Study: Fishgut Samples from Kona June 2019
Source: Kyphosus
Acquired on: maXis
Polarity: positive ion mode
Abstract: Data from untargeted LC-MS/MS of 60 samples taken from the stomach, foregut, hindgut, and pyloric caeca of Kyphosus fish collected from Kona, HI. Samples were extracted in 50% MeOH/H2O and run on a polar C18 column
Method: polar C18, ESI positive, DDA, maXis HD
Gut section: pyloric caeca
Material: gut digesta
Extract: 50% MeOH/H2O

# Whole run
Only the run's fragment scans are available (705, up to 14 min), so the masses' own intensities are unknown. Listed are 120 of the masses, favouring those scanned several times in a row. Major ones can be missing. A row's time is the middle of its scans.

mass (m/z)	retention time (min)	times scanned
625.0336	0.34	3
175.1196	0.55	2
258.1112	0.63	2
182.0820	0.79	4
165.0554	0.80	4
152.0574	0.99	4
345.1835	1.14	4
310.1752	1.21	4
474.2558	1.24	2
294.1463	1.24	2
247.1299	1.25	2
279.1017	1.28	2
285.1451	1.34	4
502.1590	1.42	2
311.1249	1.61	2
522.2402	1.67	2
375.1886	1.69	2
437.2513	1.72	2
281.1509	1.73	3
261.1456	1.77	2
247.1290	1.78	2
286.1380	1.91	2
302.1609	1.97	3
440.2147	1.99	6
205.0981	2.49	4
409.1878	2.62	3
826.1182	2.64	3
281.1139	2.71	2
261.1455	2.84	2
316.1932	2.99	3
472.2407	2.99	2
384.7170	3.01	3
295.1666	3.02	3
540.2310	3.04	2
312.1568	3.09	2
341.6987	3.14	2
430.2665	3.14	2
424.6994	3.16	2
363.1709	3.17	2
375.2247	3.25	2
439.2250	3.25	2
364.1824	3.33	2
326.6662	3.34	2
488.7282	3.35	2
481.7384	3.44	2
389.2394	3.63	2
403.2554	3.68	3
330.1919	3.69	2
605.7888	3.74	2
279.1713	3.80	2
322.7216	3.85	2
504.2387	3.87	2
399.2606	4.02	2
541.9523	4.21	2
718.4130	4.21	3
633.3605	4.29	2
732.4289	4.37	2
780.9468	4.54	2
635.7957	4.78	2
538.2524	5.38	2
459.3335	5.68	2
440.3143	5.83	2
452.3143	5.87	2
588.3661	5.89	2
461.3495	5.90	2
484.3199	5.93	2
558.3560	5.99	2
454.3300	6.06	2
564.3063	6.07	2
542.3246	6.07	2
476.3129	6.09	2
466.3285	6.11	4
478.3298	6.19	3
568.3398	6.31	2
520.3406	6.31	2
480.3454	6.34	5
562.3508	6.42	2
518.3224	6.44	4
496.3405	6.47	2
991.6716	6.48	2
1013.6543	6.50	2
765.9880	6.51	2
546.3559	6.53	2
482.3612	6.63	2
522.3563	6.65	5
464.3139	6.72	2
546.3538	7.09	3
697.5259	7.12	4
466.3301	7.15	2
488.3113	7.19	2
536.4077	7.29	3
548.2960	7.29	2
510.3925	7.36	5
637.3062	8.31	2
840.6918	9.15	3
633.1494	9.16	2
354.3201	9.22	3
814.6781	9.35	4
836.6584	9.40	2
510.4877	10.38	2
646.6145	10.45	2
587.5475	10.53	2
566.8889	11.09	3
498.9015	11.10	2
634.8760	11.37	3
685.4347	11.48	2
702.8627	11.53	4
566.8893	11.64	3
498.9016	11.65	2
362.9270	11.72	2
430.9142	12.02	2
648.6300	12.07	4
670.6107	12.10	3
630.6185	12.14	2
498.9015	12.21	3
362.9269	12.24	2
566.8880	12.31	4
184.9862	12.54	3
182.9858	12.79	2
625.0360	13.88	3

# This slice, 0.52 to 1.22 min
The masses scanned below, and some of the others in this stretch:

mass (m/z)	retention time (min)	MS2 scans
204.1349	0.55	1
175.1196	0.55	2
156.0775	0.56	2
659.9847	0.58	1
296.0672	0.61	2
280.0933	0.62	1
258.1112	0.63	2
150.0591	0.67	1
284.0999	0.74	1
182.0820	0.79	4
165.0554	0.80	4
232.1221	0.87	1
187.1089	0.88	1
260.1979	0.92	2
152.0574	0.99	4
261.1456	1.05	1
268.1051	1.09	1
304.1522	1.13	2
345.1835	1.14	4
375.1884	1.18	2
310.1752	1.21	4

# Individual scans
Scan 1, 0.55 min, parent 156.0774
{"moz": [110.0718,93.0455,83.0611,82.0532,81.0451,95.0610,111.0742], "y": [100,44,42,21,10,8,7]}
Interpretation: Neutral formula C6H9N3O2 ([M+H]+); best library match histidine, SMILES NC(Cc1cnc[nH]1)C(=O)O. Regioisomers cannot be ruled out by MS2.
Fragment ions:
- 110.0718 C5H8N3+ histidine immonium
- 95.0610 C5H7N2+
- 93.0455 C5H5N2+
- 83.0611 C4H7N2+ from *Cc1cnc[nH]1
- 81.0451 C4H5N2+ from *Cc1cnc[nH]1

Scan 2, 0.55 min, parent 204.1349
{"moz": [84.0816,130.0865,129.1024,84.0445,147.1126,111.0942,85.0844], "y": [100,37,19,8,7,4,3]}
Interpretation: [M+H]+ of C8H17N3O3; a weak lead is GK dipeptide, NCCCCC(NC(=O)CN)C(=O)O or something close to it. Confidence 0.54. Class: Carboxylic acids and derivatives.
Fragment ions:
- 147.1126 C6H15N2O2+
- 130.0865 C6H12NO2+
- 84.0816 C5H10N+
- 84.0445 C4H6NO+

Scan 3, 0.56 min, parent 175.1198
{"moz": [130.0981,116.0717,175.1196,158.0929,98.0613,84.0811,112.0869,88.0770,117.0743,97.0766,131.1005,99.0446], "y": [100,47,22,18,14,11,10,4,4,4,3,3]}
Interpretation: Composition C6H15N4O2+; not identified further. Confidence 1.00. Class: Carboxylic acids and derivatives.
Fragment ions:
- 175.1196 precursor
- 158.0929 C6H12N3O2+
- 130.0981 C5H12N3O+
- 116.0717 C5H10NO2+
- 112.0869 C5H10N3+
- 98.0613 C5H8NO+
- 84.0811 C5H10N+

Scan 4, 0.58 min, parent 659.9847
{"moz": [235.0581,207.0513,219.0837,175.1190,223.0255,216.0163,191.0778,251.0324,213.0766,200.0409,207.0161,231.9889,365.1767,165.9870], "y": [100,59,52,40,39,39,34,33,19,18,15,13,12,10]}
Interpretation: Likely inorganic or metal-containing ion. This scan alone may not settle the call. Confidence 0.78.

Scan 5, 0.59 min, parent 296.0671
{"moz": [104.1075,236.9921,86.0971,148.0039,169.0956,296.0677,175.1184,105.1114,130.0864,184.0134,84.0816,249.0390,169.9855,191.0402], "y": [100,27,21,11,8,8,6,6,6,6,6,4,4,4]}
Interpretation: [M+K]+ of C8H20NO6P, probably Glycero-3-phosphocholine, C[N+](C)(C)CCOP(=O)([O-])OCC(O)CO. Confidence 0.75.
Fragment ions:
- 296.0677 precursor
- 236.9921 C5H11KO6P+ from *CCOP(=O)([O-])OCC(O)CO
- 130.0864 C6H12NO2+
- 104.1075 C5H14NO+ choline
- 86.0971 C5H12N+
- 84.0816 C5H10N+
Ranked candidates for C8H20NO6P [M+K]+:
- Glycero-3-phosphocholine, C[N+](C)(C)CCOP(=O)([O-])OCC(O)CO 0.75
- not listed 0.25

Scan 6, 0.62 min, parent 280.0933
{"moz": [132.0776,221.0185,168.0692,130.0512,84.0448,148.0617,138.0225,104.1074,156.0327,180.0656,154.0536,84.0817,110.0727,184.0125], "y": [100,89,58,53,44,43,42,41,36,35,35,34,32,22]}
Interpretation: Elutes with scan 5, and the two masses fit one molecule, C8H20NO6P, as [M+K]+ there and [M+Na]+ here. So this ion is probably C8H20NNaO6P+.
Fragment ions:
- 221.0185 C5H11NaO6P+
- 130.0512 C5H8NO3+
- 104.1074 C5H14NO+
- 84.0817 C5H10N+
- 84.0448 C4H6NO+

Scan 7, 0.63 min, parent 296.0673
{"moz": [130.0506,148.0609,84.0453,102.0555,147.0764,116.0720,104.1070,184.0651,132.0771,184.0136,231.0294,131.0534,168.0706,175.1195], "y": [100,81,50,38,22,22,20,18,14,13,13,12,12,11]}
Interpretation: [M+K]+ of C8H20NO6P; best candidate, uncertain: Glycero-3-phosphocholine, C[N+](C)(C)CCOP(=O)([O-])OCC(O)CO. Another ion of the same compound would help confirm this. Confidence 0.69.
Fragment ions:
- 130.0506 C5H8NO3+
- 116.0720 C5H10NO2+
- 104.1070 C5H14NO+
- 102.0555 C4H8NO2+
- 84.0453 C4H6NO+

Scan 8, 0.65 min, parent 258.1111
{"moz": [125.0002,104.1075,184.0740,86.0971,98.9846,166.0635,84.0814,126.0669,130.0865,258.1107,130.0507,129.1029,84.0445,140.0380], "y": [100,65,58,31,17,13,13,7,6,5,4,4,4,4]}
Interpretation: Appears at about the same time as scan 5, and together they fit one molecule, C8H20NO6P, as [M+K]+ there and [M+H]+ here. Level 2: Glycero-3-phosphocholine | C8H20NO6P | [M+H]+ | C[N+](C)(C)CCOP(=O)([O-])OCC(O)CO A positional isomer or stereoisomer could give the same spectrum. Class: Lipids and lipid-like molecules / Glycerophospholipids.
Fragment ions:
- 258.1107 precursor
- 184.0740 C5H15NO4P+ phosphocholine head group
- 166.0635 C5H13NO3P+ from *P(=O)([O-])OCC[N+](C)(C)C
- 125.0002 C2H6O4P+
- 104.1075 C5H14NO+ choline
- 98.9846 H4O4P+
- 86.0971 C5H12N+

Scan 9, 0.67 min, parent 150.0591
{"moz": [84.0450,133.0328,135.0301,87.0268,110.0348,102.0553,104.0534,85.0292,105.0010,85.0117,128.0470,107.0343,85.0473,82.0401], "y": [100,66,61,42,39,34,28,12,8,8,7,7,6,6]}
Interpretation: Composition C5H12NO2S+; not identified further. Confidence 1.00.
Fragment ions:
- 133.0328 C5H9O2S+
- 105.0010 C3H5O2S+
- 104.0534 C4H10NS+
- 102.0553 C4H8NO2+
- 87.0268 C4H7S+
- 85.0292 C4H5O2+
- 85.0117 C4H5S+
- 84.0450 C4H6NO+

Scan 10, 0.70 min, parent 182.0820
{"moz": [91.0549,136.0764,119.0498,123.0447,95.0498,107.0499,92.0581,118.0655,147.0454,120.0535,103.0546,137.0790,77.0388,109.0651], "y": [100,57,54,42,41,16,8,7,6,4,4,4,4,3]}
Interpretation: Putatively Tyrosine (C9H11NO3, [M+H]+): NC(Cc1ccc(O)cc1)C(=O)O. (Organic acids and derivatives / Carboxylic acids and derivatives).
Fragment ions:
- 147.0454 C9H7O2+
- 136.0764 C8H10NO+ tyrosine immonium
- 123.0447 C7H7O2+
- 119.0498 C8H7O+
- 118.0655 C8H8N+
- 109.0651 C7H9O+ from *Cc1ccc(O)cc1
- 107.0499 C7H7O+ hydroxybenzyl
- 103.0546 C8H7+
- 95.0498 C6H7O+ from *c1ccc(O)cc1
- 91.0549 C7H7+ benzyl/tropylium
- 77.0388 C6H5+ phenyl

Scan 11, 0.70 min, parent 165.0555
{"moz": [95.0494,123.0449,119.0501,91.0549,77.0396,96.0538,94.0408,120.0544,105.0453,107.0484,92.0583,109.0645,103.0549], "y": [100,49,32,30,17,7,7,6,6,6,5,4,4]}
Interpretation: Comes out with scan 10, and the two masses fit one molecule, C9H11NO3, as [M+H]+ there and [M+H-NH3]+ here. That would make the ion C9H9O3+.
Fragment ions:
- 123.0449 C7H7O2+
- 119.0501 C8H7O+
- 109.0645 C7H9O+
- 103.0549 C8H7+
- 95.0494 C6H7O+
- 91.0549 C7H7+
- 77.0396 C6H5+

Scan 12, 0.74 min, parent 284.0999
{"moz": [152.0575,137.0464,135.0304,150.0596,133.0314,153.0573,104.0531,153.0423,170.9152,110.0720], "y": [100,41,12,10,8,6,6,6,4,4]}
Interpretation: Ion C10H14N5O5+, likely [M+H]+ of C10H13N5O5; structure open. Confidence 0.92.
Fragment ions:
- 153.0423 C5H5N4O2+
- 152.0575 C5H6N5O+
- 137.0464 C5H5N4O+
Ranked candidates for C10H13N5O5 [M+H]+:
- Guanosine, Nc1nc2c(ncn2C2OC(CO)C(O)C2O)c(=O)[nH]1 0.09
- Crotonoside, Nc1nc(O)nc2c1ncn2C1OC(CO)C(O)C1O 0.04
- not listed 0.87

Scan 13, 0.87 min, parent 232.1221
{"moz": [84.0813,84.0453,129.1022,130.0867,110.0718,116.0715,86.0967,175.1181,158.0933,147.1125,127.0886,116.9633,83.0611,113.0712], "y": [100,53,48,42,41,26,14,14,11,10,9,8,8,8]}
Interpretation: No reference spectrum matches. No confident formula. Low-mass fragments fit 113.0712 C5H9N2O+, 86.0967 C5H12N+, 84.0813 C5H10N+, 84.0453 C4H6NO+, 83.0611 C4H7N2+. Possible markers: 84.0813 (lysine or pipecolate immonium), 84.0453 (glutamate or glutamine fragment).

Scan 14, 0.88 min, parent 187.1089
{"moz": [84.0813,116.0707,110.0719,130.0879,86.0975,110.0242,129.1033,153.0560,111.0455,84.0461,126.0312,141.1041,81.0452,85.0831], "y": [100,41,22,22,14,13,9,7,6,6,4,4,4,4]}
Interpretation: Tentative composition C8H15N2O3+. Confidence 0.85. Class: Carboxylic acids and derivatives.
Fragment ions:
- 130.0879 C6H12NO2+
- 116.0707 C5H10NO2+
- 111.0455 C6H7O2+
- 110.0242 C5H4NO2+
- 86.0975 C5H12N+
- 84.0813 C5H10N+
- 81.0452 C4H5N2+

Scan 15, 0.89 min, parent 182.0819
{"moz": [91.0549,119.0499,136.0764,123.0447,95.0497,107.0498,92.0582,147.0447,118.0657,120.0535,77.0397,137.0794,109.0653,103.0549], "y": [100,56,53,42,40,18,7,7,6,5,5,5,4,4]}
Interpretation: Neutral formula C9H11NO3 ([M+H]+); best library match Tyrosine, SMILES NC(Cc1ccc(O)cc1)C(=O)O.
Fragment ions:
- 147.0447 C9H7O2+
- 136.0764 C8H10NO+ tyrosine immonium
- 123.0447 C7H7O2+
- 119.0499 C8H7O+
- 118.0657 C8H8N+
- 109.0653 C7H9O+ from *Cc1ccc(O)cc1
- 107.0498 C7H7O+ hydroxybenzyl
- 103.0549 C8H7+
- 95.0497 C6H7O+ from *c1ccc(O)cc1
- 91.0549 C7H7+ benzyl/tropylium
- 77.0397 C6H5+ phenyl

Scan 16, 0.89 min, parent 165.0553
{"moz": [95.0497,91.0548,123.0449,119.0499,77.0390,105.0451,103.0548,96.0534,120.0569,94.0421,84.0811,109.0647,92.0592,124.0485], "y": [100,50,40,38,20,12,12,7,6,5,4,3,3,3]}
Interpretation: Elutes with scan 10, and together they fit one molecule, C9H11NO3, as [M+H]+ there and [M+H-NH3]+ here. So this ion is probably C9H9O3+.
Fragment ions:
- 123.0449 C7H7O2+
- 119.0499 C8H7O+
- 103.0548 C8H7+
- 95.0497 C6H7O+
- 91.0548 C7H7+
- 77.0390 C6H5+

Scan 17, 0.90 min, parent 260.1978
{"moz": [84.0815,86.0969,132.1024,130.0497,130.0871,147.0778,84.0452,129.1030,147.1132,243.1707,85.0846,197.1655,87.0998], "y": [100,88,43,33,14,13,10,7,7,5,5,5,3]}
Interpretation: Ion C12H26N3O3+, likely [M+H]+ of C12H25N3O3; structure open. Confidence 0.94. Class: Carboxylic acids and derivatives.
Fragment ions:
- 243.1707 C12H23N2O3+
- 197.1655 C11H21N2O+
- 147.1132 C6H15N2O2+
- 147.0778 C5H11N2O3+
- 132.1024 C6H14NO2+
- 130.0871 C6H12NO2+
- 130.0497 C5H8NO3+
- 86.0969 C5H12N+
- 84.0815 C5H10N+
- 84.0452 C4H6NO+

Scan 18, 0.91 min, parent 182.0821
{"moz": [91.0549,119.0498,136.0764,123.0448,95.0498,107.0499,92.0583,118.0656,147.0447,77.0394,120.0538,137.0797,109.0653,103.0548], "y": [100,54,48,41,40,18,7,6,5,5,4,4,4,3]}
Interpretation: [M+H]+ of Tyrosine (C9H11NO3); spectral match. NC(Cc1ccc(O)cc1)C(=O)O. (Organic acids and derivatives > Carboxylic acids and derivatives).
Fragment ions:
- 147.0447 C9H7O2+
- 136.0764 C8H10NO+ tyrosine immonium
- 123.0448 C7H7O2+
- 119.0498 C8H7O+
- 118.0656 C8H8N+
- 109.0653 C7H9O+ from *Cc1ccc(O)cc1
- 107.0499 C7H7O+ hydroxybenzyl
- 103.0548 C8H7+
- 95.0498 C6H7O+ from *c1ccc(O)cc1
- 91.0549 C7H7+ benzyl/tropylium
- 77.0394 C6H5+ phenyl

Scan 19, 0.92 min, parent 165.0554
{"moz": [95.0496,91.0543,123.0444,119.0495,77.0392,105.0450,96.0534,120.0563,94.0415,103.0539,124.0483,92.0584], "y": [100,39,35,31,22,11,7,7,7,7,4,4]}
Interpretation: This mass peaks at the same time as that of scan 10, and the two masses fit one molecule, C9H11NO3, as [M+H]+ there and [M+H-NH3]+ here. The ion is then C9H9O3+.
Fragment ions:
- 123.0444 C7H7O2+
- 119.0495 C8H7O+
- 103.0539 C8H7+
- 95.0496 C6H7O+
- 91.0543 C7H7+
- 77.0392 C6H5+

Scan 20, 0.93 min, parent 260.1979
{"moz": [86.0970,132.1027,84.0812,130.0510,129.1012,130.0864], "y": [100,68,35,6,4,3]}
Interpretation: Ion C12H26N3O3+, likely [M+H]+ of C12H25N3O3; structure open. Confidence 0.98. Class: Carboxylic acids and derivatives.
Fragment ions:
- 132.1027 C6H14NO2+
- 130.0510 C5H8NO3+
- 86.0970 C5H12N+
- 84.0812 C5H10N+

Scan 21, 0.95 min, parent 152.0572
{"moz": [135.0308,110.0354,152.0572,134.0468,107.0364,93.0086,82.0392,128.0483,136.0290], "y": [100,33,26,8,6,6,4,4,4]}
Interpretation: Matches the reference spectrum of guanine. Formula C5H5N5O, ion [M+H]+, structure Nc1nc(=O)c2[nH]cnc2[nH]1. The spectrum does not separate it from Isoguanine (Nc1nc(=O)[nH]c2nc[nH]c12).
Fragment ions:
- 152.0572 precursor
- 135.0308 C5H3N4O+
- 134.0468 C5H4N5+
- 110.0354 C4H4N3O+

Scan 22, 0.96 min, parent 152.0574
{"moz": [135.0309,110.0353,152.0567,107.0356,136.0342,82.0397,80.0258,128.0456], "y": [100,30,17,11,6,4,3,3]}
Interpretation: [M+H]+ of guanine (C5H5N5O); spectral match. Nc1nc(=O)c2[nH]cnc2[nH]1 Could also be Isoguanine (Nc1nc(=O)[nH]c2nc[nH]c12). Class: Organoheterocyclic compounds > Imidazopyrimidines.
Fragment ions:
- 152.0567 precursor
- 135.0309 C5H3N4O+
- 110.0353 C4H4N3O+

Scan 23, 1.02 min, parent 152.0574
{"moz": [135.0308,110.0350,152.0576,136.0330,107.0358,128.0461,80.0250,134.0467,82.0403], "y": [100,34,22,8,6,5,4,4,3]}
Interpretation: Level 2: guanine | C5H5N5O | [M+H]+ | Nc1nc(=O)c2[nH]cnc2[nH]1 Alternative with the same formula: Isoguanine (Nc1nc(=O)[nH]c2nc[nH]c12).
Fragment ions:
- 152.0576 precursor
- 135.0308 C5H3N4O+
- 134.0467 C5H4N5+
- 110.0350 C4H4N3O+

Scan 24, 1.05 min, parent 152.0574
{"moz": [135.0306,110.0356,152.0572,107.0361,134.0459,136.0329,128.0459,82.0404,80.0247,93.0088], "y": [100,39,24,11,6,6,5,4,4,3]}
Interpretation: Level 2: guanine | C5H5N5O | [M+H]+ | Nc1nc(=O)c2[nH]cnc2[nH]1 Alternative with the same formula: Isoguanine (Nc1nc(=O)[nH]c2nc[nH]c12).
Fragment ions:
- 152.0572 precursor
- 135.0306 C5H3N4O+
- 134.0459 C5H4N5+
- 110.0356 C4H4N3O+

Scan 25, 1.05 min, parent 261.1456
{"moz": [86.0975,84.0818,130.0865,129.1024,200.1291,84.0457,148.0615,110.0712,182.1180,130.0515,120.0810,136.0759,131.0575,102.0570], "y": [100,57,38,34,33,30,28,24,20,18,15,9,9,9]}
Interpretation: [M+H]+ of C11H20N2O5; a weak lead is Leu-Glu, CC(C)CC(N)C(=O)NC(CCC(=O)O)C(=O)O or something close to it. Confidence 0.60. Class: Carboxylic acids and derivatives.
Fragment ions:
- 200.1291 C10H18NO3+
- 182.1180 C10H16NO2+
- 148.0615 C5H10NO4+
- 136.0759 C8H10NO+
- 130.0865 C6H12NO2+
- 130.0515 C5H8NO3+
- 86.0975 C5H12N+
- 84.0818 C5H10N+
- 84.0457 C4H6NO+
Ranked candidates for C11H20N2O5 [M+H]+:
- Leu-Glu, CC(C)CC(N)C(=O)NC(CCC(=O)O)C(=O)O 0.07
- Isoleucylglutamate, CCC(C)C(N)C(=O)NC(CCC(=O)O)C(=O)O 0.04
- not listed 0.89

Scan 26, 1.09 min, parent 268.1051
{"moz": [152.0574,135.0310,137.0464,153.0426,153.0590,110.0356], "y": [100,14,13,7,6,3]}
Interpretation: [M+H]+ of C10H13N5O4; best candidate, uncertain: 2'-Deoxyguanosine, N=c1nc(O)c2ncn(C3CC(O)C(CO)O3)c2[nH]1. Confidence 0.57. Class: Purine nucleosides.
Fragment ions:
- 152.0574 C5H6N5O+
- 137.0464 C5H5N4O+
- 135.0310 C5H3N4O+
Ranked candidates for C10H13N5O4 [M+H]+:
- 2'-Deoxyguanosine, N=c1nc(O)c2ncn(C3CC(O)C(CO)O3)c2[nH]1 0.57
- not listed 0.43

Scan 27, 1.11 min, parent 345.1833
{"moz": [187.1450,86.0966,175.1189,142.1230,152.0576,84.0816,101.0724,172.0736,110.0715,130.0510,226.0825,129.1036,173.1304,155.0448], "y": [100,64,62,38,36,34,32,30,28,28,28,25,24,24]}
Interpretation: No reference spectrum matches. No confident formula. Low-mass fragments fit 130.0510 C5H8NO3+, 101.0724 C4H9N2O+, 86.0966 C5H12N+, 84.0816 C5H10N+. Possible markers: 86.0966 (leucine or isoleucine immonium), 84.0816 (lysine or pipecolate immonium).

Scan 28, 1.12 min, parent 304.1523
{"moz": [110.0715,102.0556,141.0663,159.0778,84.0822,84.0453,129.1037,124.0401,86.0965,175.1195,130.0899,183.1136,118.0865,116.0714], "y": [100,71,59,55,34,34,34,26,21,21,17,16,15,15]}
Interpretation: Ion C12H22N3O6+, likely [M+H]+ of C12H21N3O6; structure open. Confidence 0.87.
Fragment ions:
- 183.1136 C9H15N2O2+
- 159.0778 C6H11N2O3+
- 141.0663 C6H9N2O2+
- 124.0401 C6H6NO2+
- 118.0865 C5H12NO2+
- 116.0714 C5H10NO2+
- 110.0715 C5H8N3+
- 102.0556 C4H8NO2+
- 86.0965 C5H12N+
- 84.0822 C5H10N+
- 84.0453 C4H6NO+
Ranked candidates for C12H21N3O6 [M+H]+:
- Gly-Glu-Val, CC(C)C(NC(=O)C(CCC(=O)O)NC(=O)CN)C(=O)O 0.23
- not listed 0.77

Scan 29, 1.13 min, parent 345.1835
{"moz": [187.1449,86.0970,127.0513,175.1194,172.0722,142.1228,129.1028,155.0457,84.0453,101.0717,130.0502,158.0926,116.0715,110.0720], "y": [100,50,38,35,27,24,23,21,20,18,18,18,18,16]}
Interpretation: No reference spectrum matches. No confident formula. Low-mass fragments fit 158.0926 C6H12N3O2+, 155.0457 C6H7N2O3+, 130.0502 C5H8NO3+, 116.0715 C5H10NO2+, 101.0717 C4H9N2O+, 86.0970 C5H12N+, 84.0453 C4H6NO+. Possible markers: 86.0970 (leucine or isoleucine immonium), 84.0453 (glutamate or glutamine fragment).

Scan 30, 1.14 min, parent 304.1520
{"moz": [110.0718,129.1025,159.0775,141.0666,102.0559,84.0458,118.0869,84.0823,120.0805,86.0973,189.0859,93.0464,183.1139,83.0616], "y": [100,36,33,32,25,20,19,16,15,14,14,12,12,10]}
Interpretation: Ion C12H22N3O6+, likely [M+H]+ of C12H21N3O6; structure open. Confidence 0.86.
Fragment ions:
- 183.1139 C9H15N2O2+
- 159.0775 C6H11N2O3+
- 141.0666 C6H9N2O2+
- 118.0869 C5H12NO2+
- 110.0718 C5H8N3+
- 102.0559 C4H8NO2+
- 86.0973 C5H12N+
- 84.0458 C4H6NO+
- 83.0616 C4H7N2+
Ranked candidates for C12H21N3O6 [M+H]+:
- Gly-Glu-Val, CC(C)C(NC(=O)C(CCC(=O)O)NC(=O)CN)C(=O)O 0.23
- not listed 0.77

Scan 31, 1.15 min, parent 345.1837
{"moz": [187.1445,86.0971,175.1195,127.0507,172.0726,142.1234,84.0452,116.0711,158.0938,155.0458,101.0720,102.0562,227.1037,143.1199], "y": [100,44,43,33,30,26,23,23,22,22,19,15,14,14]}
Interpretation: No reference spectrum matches. No confident formula. Low-mass fragments fit 127.0507 C5H7N2O2+, 116.0711 C5H10NO2+, 102.0562 C4H8NO2+, 101.0720 C4H9N2O+, 86.0971 C5H12N+, 84.0452 C4H6NO+. Possible markers: 86.0971 (leucine or isoleucine immonium), 84.0452 (glutamate or glutamine fragment).

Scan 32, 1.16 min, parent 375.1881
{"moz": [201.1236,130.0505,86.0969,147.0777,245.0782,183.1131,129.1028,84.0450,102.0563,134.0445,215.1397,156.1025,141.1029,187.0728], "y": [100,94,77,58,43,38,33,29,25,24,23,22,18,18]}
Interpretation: [M+H]+ of C15H26N4O7; a weak lead is Leu-Asp-Gln, CC(C)CC(N)C(=O)NC(CC(=O)O)C(=O)NC(CCC(N)=O)C(=O)O or something close to it. Confidence 0.52. Class: Polypeptides.
Fragment ions:
- 245.0782 C9H13N2O6+
- 215.1397 C10H19N2O3+
- 201.1236 C9H17N2O3+
- 187.0728 C7H11N2O4+
- 183.1131 C9H15N2O2+
- 156.1025 C8H14NO2+
- 147.0777 C5H11N2O3+
- 141.1029 C7H13N2O+
- 134.0445 C4H8NO4+
- 130.0505 C5H8NO3+
- 102.0563 C4H8NO2+
- 86.0969 C5H12N+
- 84.0450 C4H6NO+
Ranked candidates for C15H26N4O7 [M+H]+:
- Leu-Asp-Gln, CC(C)CC(N)C(=O)NC(CC(=O)O)C(=O)NC(CCC(N)=O)C(=O)O 0.16
- not listed 0.84

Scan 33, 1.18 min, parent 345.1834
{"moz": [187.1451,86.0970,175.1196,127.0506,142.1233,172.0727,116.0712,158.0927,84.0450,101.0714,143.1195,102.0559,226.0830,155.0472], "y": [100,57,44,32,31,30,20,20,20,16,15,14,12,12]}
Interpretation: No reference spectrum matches. No confident formula. Low-mass fragments fit 143.1195 C7H15N2O+, 127.0506 C5H7N2O2+, 116.0712 C5H10NO2+, 102.0559 C4H8NO2+, 101.0714 C4H9N2O+, 86.0970 C5H12N+, 84.0450 C4H6NO+. Possible markers: 86.0970 (leucine or isoleucine immonium), 84.0450 (glutamate or glutamine fragment).

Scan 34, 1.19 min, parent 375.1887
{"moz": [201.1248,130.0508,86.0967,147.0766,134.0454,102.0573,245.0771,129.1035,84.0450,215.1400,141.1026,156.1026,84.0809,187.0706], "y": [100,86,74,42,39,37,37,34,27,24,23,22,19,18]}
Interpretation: Ion C15H27N4O7+, likely [M+H]+ of C15H26N4O7; structure open. Confidence 0.87.
Fragment ions:
- 245.0771 C9H13N2O6+
- 215.1400 C10H19N2O3+
- 201.1248 C9H17N2O3+
- 156.1026 C8H14NO2+
- 147.0766 C5H11N2O3+
- 141.1026 C7H13N2O+
- 134.0454 C4H8NO4+
- 130.0508 C5H8NO3+
- 86.0967 C5H12N+
- 84.0809 C5H10N+
- 84.0450 C4H6NO+

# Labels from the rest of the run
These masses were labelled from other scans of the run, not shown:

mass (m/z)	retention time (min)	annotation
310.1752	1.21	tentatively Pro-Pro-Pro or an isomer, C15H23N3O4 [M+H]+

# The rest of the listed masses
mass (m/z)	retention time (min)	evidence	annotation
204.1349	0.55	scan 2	tentatively GK dipeptide or an isomer, C8H17N3O3 [M+H]+
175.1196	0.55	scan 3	C6H15N4O2+
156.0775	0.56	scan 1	putatively histidine, C6H9N3O2 [M+H]+
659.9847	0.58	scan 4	probably an inorganic or metal-containing ion
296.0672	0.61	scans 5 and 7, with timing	probably [M+K]+ of the molecule that gives 258.1112 (putatively Glycero-3-phosphocholine)
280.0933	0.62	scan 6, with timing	probably [M+Na]+ of the molecule that gives 258.1112 (putatively Glycero-3-phosphocholine)
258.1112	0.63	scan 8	putatively Glycero-3-phosphocholine, C8H20NO6P [M+H]+
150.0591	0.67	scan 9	C5H12NO2S+
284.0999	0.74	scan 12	probably C10H13N5O5 [M+H]+
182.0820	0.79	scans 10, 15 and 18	putatively Tyrosine, C9H11NO3 [M+H]+
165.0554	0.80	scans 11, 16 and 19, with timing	probably [M+H-NH3]+ of the molecule that gives 182.0820 (putatively Tyrosine)
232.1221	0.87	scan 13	unknown
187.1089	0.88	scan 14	tentatively C8H15N2O3+
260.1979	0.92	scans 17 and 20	probably C12H25N3O3 [M+H]+
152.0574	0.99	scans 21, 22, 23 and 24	putatively guanine or an isomer, C5H5N5O [M+H]+
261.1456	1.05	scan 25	tentatively Leu-Glu or an isomer, C11H20N2O5 [M+H]+
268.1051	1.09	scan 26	tentatively 2'-Deoxyguanosine, C10H13N5O4 [M+H]+
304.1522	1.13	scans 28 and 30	probably C12H21N3O6 [M+H]+
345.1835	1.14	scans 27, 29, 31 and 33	unknown
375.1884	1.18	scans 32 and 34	tentatively Leu-Asp-Gln or an isomer, C15H26N4O7 [M+H]+

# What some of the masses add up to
- At 0.63 min, 3 masses probably come from one molecule, putatively Glycero-3-phosphocholine (C8H20NO6P): 258.1112 [M+H]+, 280.0933 [M+Na]+ and 296.0672 [M+K]+.
- At 0.79 min, 2 masses probably come from one molecule, putatively Tyrosine (C9H11NO3): 182.0820 [M+H]+ and 165.0554 [M+H-NH3]+.